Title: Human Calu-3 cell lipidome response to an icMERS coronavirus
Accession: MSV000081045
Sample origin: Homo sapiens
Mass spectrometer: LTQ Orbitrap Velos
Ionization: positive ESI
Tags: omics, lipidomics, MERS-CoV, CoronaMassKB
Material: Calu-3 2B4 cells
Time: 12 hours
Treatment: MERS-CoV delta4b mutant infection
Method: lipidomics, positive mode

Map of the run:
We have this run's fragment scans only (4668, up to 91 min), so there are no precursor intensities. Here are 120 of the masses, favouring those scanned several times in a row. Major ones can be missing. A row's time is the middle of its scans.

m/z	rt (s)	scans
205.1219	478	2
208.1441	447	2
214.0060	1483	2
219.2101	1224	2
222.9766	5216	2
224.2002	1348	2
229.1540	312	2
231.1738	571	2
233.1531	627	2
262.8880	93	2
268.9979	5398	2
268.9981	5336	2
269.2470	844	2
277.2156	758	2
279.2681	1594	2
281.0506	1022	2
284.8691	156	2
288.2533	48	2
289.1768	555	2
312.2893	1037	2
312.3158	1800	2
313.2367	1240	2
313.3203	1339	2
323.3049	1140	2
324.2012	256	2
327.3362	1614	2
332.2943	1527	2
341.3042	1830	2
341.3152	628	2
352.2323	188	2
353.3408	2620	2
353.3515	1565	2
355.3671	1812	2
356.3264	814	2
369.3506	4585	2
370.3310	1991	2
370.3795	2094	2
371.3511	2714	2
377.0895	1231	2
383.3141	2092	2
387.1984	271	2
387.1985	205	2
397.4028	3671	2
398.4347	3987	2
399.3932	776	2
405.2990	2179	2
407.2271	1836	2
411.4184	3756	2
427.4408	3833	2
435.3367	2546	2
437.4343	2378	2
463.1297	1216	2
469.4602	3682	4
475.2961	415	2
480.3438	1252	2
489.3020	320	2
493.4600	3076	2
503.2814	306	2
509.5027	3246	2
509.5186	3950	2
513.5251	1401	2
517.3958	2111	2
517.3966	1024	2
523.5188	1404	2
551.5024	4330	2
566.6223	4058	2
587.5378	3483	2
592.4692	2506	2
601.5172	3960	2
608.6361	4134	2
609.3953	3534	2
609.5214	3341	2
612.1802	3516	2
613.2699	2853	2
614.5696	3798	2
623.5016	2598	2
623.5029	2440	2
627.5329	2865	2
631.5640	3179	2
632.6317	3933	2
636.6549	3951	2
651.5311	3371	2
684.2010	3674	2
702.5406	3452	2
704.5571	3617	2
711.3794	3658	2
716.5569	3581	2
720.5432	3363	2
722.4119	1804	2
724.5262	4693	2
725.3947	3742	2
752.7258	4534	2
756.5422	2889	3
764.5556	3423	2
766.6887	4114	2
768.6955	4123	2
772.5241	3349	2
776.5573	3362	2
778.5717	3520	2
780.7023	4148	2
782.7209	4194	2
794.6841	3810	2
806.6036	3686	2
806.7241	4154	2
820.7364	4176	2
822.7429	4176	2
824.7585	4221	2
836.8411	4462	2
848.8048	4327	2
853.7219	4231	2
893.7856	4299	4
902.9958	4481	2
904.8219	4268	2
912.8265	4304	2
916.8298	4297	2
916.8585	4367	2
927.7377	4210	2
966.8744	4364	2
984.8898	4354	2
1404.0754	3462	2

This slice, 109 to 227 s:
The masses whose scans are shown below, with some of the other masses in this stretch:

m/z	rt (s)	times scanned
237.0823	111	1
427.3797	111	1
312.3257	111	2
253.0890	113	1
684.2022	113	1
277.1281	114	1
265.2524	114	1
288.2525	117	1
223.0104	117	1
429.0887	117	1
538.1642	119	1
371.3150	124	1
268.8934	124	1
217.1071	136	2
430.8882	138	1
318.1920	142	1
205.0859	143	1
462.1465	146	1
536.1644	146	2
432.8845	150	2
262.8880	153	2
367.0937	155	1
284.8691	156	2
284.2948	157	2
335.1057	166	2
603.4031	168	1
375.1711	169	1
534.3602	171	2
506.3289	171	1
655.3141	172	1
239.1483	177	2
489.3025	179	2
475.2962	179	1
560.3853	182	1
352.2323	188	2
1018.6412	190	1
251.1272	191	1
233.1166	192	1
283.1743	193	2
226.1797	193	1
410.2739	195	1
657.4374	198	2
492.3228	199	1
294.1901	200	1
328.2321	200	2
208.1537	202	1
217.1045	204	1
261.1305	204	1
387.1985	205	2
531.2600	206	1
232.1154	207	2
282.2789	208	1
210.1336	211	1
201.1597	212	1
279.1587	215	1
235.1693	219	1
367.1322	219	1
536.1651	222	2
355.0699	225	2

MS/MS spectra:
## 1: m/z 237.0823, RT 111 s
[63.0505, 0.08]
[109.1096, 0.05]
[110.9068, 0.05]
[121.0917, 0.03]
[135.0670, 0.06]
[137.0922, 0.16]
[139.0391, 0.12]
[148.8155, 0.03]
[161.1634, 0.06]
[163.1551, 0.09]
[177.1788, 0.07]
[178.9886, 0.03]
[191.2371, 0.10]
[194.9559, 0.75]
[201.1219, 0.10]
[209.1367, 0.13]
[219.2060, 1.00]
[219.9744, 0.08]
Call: Reads as inorganic or metal-containing ion. This scan alone may not settle the call. (p = 0.91)

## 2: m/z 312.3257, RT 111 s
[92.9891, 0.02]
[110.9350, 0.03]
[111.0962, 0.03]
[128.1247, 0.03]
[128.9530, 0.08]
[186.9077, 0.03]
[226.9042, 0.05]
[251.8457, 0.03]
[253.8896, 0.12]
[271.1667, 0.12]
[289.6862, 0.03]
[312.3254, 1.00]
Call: Composition C20H42NO+; not identified further. This scan alone may not settle the call.

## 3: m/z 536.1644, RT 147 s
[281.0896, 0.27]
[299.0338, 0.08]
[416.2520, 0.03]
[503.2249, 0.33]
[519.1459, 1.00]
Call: Reads as siloxane background ion. This scan alone may not settle the call. (p = 0.93)

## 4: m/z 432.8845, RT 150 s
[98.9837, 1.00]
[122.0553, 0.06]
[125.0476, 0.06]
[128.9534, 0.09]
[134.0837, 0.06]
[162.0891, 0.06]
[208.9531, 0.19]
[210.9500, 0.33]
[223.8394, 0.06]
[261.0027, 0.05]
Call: Reads as inorganic or metal-containing ion. (p = 0.80)

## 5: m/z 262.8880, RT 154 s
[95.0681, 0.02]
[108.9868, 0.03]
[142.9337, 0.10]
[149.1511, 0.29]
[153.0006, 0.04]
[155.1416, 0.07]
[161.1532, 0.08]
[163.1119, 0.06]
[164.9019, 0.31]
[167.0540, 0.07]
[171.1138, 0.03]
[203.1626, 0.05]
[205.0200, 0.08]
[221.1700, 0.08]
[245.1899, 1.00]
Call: Reads as inorganic or metal-containing ion. This scan alone may not settle the call. (p = 0.78)

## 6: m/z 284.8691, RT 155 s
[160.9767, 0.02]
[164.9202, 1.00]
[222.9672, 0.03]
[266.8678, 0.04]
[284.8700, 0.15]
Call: Reads as inorganic or metal-containing ion. (p = 0.80)

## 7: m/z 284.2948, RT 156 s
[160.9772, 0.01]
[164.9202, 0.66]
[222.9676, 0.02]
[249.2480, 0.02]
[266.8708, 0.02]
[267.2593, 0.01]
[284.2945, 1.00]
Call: Tentative composition C18H38NO+.

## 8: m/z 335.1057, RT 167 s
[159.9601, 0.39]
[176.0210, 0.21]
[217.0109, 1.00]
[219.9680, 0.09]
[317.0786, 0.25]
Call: Likely Penicillin G, CC1(C)SC2C(NC(=O)Cc3ccccc3)C(=O)N2C1C(=O)O or a close isomer (C16H18N2O4S, [M+H]+). This scan alone may not settle the call. (p = 0.83)

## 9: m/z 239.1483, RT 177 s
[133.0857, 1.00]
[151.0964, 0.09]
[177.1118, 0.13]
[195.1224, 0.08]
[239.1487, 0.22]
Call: [M+H]+ of C10H22O6; best candidate, uncertain: pentaethylene glycol, OCCOCCOCCOCCOCCO. (p = 0.68). Likely class: Organooxygen compounds.
Peak assignments: m/z 133.0857 C6H13O3+; m/z 151.0964 C6H15O4+ loss of C4H8O2; m/z 177.1118 C8H17O4+ loss of C2H6O2; m/z 195.1224 C8H19O5+ loss of C2H4O; m/z 239.1487 C10H23O6+ precursor
Chance of each structure for C10H22O6 [M+H]+: 68% pentaethylene glycol, OCCOCCOCCOCCOCCO; 32% none of these

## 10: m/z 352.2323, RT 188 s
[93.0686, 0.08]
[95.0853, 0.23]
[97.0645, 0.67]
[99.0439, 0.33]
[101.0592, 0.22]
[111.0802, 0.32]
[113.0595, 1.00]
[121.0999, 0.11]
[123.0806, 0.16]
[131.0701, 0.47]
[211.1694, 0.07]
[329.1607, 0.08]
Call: Ion C16H34NO7+, likely [M+NH4]+ of C16H30O7; structure open. (p = 0.86).
Peak assignments: m/z 95.0853 C7H11+; m/z 97.0645 C6H9O+; m/z 99.0439 C5H7O2+; m/z 101.0592 C5H9O2+; m/z 111.0802 C7H11O+; m/z 113.0595 C6H9O2+; m/z 123.0806 C8H11O+; m/z 131.0701 C6H11O3+; m/z 211.1694 C13H23O2+

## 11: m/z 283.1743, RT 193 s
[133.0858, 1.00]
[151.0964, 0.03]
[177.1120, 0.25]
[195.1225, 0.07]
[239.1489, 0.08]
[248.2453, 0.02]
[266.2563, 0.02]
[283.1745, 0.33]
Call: [M+H]+ of C12H26O7: Hexaethylene glycol, OCCOCCOCCOCCOCCOCCO. (p = 0.96). Likely class: Organooxygen compounds.
Peak assignments: m/z 133.0858 C6H13O3+; m/z 177.1120 C8H17O4+; m/z 195.1225 C8H19O5+ loss of C4H8O2; m/z 239.1489 C10H23O6+ loss of C2H4O; m/z 283.1745 C12H27O7+ precursor
Chance of each structure for C12H26O7 [M+H]+: 96% Hexaethylene glycol, OCCOCCOCCOCCOCCOCCO; 4% none of these

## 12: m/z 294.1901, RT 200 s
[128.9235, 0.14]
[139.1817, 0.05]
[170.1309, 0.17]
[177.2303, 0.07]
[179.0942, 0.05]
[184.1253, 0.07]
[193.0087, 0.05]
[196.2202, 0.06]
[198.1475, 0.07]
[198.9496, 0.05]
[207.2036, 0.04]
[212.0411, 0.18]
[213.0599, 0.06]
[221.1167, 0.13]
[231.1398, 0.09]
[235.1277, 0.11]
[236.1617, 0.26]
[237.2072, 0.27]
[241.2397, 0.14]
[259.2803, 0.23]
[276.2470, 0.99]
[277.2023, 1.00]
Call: Tentative composition C13H28NO6+. This scan alone may not settle the call. Some main peaks are unassigned, so the spectrum may be mixed.

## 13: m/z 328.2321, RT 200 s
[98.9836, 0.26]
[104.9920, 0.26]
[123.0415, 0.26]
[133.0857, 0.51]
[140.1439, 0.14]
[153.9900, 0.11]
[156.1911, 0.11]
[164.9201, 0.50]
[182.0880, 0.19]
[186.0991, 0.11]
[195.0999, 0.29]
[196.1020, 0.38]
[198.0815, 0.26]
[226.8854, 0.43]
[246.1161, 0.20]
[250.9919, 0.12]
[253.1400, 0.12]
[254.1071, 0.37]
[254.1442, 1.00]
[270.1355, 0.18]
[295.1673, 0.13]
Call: Tentative composition C14H34NO7+. This scan alone may not settle the call.

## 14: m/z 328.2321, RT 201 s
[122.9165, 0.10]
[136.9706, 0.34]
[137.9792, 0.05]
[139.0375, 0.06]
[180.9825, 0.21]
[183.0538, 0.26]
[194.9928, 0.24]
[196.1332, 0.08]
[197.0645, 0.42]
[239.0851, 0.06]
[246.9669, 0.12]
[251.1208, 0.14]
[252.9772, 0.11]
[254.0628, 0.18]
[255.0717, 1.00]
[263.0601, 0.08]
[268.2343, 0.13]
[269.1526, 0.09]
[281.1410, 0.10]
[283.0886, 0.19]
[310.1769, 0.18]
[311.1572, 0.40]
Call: Tentative composition C14H34NO7+. This scan alone may not settle the call. Some main peaks are unassigned, so the spectrum may be mixed.

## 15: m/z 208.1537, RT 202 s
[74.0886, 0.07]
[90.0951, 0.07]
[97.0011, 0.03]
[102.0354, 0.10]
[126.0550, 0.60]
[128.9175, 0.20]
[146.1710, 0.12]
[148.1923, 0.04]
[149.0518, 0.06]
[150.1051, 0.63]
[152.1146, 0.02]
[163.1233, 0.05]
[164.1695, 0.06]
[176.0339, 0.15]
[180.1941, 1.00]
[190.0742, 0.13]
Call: Composition C9H22NO4+; not identified further. This scan alone may not settle the call. Some main peaks are unassigned, so the spectrum may be mixed.

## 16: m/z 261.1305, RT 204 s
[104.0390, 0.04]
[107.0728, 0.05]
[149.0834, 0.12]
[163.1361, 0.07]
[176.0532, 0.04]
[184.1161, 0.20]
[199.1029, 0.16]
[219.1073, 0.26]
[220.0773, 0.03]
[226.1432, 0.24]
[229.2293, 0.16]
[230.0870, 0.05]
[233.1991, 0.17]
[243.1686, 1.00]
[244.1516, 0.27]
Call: Tentative composition C10H22NaO6+. Another ion of the same compound would help confirm this. Some main peaks are unassigned, so the spectrum may be mixed.

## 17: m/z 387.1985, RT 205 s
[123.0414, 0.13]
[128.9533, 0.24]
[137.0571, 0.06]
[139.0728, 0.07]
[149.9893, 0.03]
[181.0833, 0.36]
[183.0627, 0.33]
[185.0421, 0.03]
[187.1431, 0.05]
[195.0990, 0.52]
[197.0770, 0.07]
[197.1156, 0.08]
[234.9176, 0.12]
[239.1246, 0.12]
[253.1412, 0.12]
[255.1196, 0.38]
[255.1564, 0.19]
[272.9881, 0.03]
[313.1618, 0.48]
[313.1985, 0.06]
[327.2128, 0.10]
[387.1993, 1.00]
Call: Ion C17H32NaO8+, likely [M+Na]+ of C17H32O8; structure open. (p = 0.83).
Peak assignments: m/z 123.0414 C5H8NaO2+; m/z 137.0571 C6H10NaO2+; m/z 139.0728 C6H12NaO2+; m/z 181.0833 C8H14NaO3+; m/z 183.0627 C7H12NaO4+; m/z 185.0421 C6H10NaO5+; m/z 195.0990 C9H16NaO3+; m/z 239.1246 C11H20NaO4+; m/z 253.1412 C12H22NaO4+; m/z 255.1196 C11H20NaO5+; m/z 255.1564 C12H24NaO4+; m/z 313.1618 C14H26NaO6+ loss of C3H6O2; m/z 313.1985 C15H30NaO5+ loss of C2H2O3; m/z 387.1993 C17H32NaO8+ precursor

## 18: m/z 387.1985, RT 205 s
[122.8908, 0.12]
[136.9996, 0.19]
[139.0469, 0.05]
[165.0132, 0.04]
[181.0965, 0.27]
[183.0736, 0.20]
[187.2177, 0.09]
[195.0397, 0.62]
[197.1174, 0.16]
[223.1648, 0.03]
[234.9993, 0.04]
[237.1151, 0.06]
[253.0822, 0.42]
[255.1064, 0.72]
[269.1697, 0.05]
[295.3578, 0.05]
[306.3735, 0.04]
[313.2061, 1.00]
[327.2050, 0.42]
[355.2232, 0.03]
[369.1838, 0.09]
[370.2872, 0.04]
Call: Tentative composition C17H32NaO8+. This scan alone may not settle the call. Some main peaks are unassigned, so the spectrum may be mixed.

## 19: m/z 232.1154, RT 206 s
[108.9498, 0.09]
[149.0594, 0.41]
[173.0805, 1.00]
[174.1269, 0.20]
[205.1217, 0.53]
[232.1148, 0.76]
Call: Composition C8H19NNaO5+; not identified further. Another ion of the same compound would help confirm this.

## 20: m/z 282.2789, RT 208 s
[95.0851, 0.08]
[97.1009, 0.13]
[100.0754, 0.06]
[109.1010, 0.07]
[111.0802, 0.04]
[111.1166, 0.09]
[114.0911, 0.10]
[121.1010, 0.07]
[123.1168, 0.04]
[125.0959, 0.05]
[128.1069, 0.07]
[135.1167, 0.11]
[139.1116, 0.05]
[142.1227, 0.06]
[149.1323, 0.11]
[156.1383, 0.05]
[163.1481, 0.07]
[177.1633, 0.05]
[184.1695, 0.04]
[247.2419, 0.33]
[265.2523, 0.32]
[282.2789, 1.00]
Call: C18H35NO, seen as [M+H]+: FA 18:1 amide.
Peak assignments: m/z 95.0851 C7H11+; m/z 97.1009 C7H13+; m/z 100.0754 C5H10NO+; m/z 109.1010 C8H13+; m/z 111.0802 C7H11O+; m/z 111.1166 C8H15+; m/z 114.0911 C6H12NO+; m/z 121.1010 C9H13+; m/z 123.1168 C9H15+; m/z 125.0959 C8H13O+; m/z 128.1069 C7H14NO+; m/z 135.1167 C10H15+; m/z 139.1116 C9H15O+; m/z 142.1227 C8H16NO+; m/z 149.1323 C11H17+; m/z 156.1383 C9H18NO+; m/z 184.1695 C11H22NO+ loss of C7H14; m/z 247.2419 C18H31+ loss of H2O + NH3; m/z 265.2523 C18H33O+ loss of NH3; m/z 282.2789 C18H36NO+ precursor

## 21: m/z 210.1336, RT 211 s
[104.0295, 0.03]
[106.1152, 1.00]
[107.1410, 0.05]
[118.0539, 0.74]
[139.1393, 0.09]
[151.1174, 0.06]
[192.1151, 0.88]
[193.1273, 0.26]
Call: Tentative composition C8H20NO5+. This scan alone may not settle the call. Some main peaks are unassigned, so the spectrum may be mixed.

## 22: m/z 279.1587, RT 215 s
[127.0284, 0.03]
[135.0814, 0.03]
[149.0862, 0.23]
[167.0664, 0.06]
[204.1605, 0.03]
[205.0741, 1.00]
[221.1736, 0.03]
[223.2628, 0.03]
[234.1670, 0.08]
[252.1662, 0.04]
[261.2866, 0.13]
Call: Composition C16H23O4+; not identified further. This scan alone may not settle the call. Some main peaks are unassigned, so the spectrum may be mixed.

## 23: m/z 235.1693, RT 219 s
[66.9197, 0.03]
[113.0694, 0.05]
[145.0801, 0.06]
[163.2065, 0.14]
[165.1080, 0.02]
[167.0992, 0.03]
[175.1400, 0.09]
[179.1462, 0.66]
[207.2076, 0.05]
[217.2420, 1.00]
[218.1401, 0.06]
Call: Tentative composition C15H23O2+. This scan alone may not settle the call. Some main peaks are unassigned, so the spectrum may be mixed.

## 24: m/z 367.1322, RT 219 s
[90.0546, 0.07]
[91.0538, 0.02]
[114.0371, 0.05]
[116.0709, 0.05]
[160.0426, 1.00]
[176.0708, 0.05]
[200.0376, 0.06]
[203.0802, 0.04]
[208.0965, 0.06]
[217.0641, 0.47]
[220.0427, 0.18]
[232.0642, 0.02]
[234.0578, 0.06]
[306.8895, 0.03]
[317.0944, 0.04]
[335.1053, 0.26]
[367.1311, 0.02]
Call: Likely COC(=O)C(NC(=O)Cc1ccccc1)C1NC(C(=O)O)C(C)(C)S1 (C17H22N2O5S, [M+H]+). (p = 0.72).
Peak assignments: m/z 90.0546 C3H8NO2+; m/z 114.0371 C5H8NS+; m/z 116.0709 C5H10NO2+; m/z 160.0426 C6H10NO2S+; m/z 176.0708 C10H10NO2+; m/z 200.0376 C8H10NO3S+; m/z 208.0965 C11H14NO3+; m/z 220.0427 C11H10NO2S+; m/z 234.0578 C12H12NO2S+; m/z 317.0944 C16H17N2O3S+; m/z 335.1053 C16H19N2O4S+ loss of CH4O; m/z 367.1311 C17H23N2O5S+ precursor
Chance of each structure for C17H22N2O5S [M+H]+: 72% COC(=O)C(NC(=O)Cc1ccccc1)C1NC(C(=O)O)C(C)(C)S1; 28% none of these

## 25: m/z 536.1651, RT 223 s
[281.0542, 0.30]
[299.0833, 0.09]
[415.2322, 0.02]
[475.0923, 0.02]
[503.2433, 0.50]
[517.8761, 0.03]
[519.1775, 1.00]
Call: Reads as siloxane background ion. This scan alone may not settle the call. (p = 0.93)

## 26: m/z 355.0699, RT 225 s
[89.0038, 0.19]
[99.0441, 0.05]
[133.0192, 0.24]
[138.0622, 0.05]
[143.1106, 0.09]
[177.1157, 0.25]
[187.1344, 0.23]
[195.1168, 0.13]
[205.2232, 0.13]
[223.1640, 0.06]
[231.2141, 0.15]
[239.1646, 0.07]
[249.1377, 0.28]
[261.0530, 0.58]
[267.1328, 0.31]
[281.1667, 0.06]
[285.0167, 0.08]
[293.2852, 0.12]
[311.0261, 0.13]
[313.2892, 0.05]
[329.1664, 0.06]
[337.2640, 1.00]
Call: Reads as siloxane background ion. This scan alone may not settle the call. (p = 0.93)

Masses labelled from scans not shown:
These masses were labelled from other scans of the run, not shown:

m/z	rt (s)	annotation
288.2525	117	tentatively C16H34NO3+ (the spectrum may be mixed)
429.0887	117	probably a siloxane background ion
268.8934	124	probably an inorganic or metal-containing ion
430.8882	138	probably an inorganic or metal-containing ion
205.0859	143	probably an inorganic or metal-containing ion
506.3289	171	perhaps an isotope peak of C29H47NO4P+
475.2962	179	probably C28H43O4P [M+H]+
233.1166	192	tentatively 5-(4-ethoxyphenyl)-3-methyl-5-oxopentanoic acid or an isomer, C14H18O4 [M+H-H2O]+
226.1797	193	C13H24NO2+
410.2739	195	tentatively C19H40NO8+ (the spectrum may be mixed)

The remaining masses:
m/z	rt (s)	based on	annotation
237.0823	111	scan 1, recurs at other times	probably an inorganic or metal-containing ion (perhaps background, or a peak's tail)
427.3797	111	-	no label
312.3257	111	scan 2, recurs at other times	probably C20H42NO+ (perhaps background, or a peak's tail)
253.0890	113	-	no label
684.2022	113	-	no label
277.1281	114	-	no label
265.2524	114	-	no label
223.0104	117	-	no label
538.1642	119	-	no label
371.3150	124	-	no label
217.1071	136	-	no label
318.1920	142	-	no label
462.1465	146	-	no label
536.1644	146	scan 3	probably a siloxane background ion
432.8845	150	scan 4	probably an inorganic or metal-containing ion
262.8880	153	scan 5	probably an inorganic or metal-containing ion
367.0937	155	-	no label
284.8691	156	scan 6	probably an inorganic or metal-containing ion
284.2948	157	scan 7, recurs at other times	tentatively C18H38NO+ (perhaps background, or a peak's tail)
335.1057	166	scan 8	likely Penicillin G or an isomer, C16H18N2O4S [M+H]+
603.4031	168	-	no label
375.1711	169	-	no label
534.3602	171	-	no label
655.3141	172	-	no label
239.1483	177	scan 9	tentatively pentaethylene glycol, C10H22O6 [M+H]+, usually a lab contaminant
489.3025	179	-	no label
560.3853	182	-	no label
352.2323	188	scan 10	probably C16H30O7 [M+NH4]+
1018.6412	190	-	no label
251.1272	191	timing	probably [M+H]+ of the molecule that gives 233.1166 (C14H18O4)
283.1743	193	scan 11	Hexaethylene glycol, C12H26O7 [M+H]+, usually a lab contaminant
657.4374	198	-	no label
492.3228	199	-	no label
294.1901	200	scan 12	tentatively C13H28NO6+ (the spectrum may be mixed)
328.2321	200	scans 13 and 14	tentatively C14H34NO7+
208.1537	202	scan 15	probably C9H22NO4+ (the spectrum may be mixed)
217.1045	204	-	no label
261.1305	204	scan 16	tentatively C10H22NaO6+ (the spectrum may be mixed)
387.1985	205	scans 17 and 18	probably C17H32O8 [M+Na]+
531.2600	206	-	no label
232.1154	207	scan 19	probably C8H19NNaO5+
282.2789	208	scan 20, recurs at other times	putatively FA 18:1 amide, C18H35NO [M+H]+, usually a lab contaminant (perhaps background, or a peak's tail)
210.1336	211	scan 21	tentatively C8H20NO5+ (the spectrum may be mixed)
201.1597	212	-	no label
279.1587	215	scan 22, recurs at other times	probably C16H23O4+ (the spectrum may be mixed) (perhaps background, or a peak's tail)
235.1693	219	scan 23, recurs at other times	tentatively C15H23O2+ (the spectrum may be mixed) (perhaps background, or a peak's tail)
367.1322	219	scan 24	likely COC(=O)C(NC(=O)Cc1ccccc1)C1NC(C(=O)O)C(C)(C)S1, C17H22N2O5S [M+H]+
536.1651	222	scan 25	probably a siloxane background ion
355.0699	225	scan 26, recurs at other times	probably a siloxane background ion (perhaps background, or a peak's tail)

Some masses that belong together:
- At 192 s, 2 masses probably come from one molecule, tentatively 5-(4-ethoxyphenyl)-3-methyl-5-oxopentanoic acid or an isomer (C14H18O4): 233.1166 [M+H-H2O]+ and 251.1272 [M+H]+.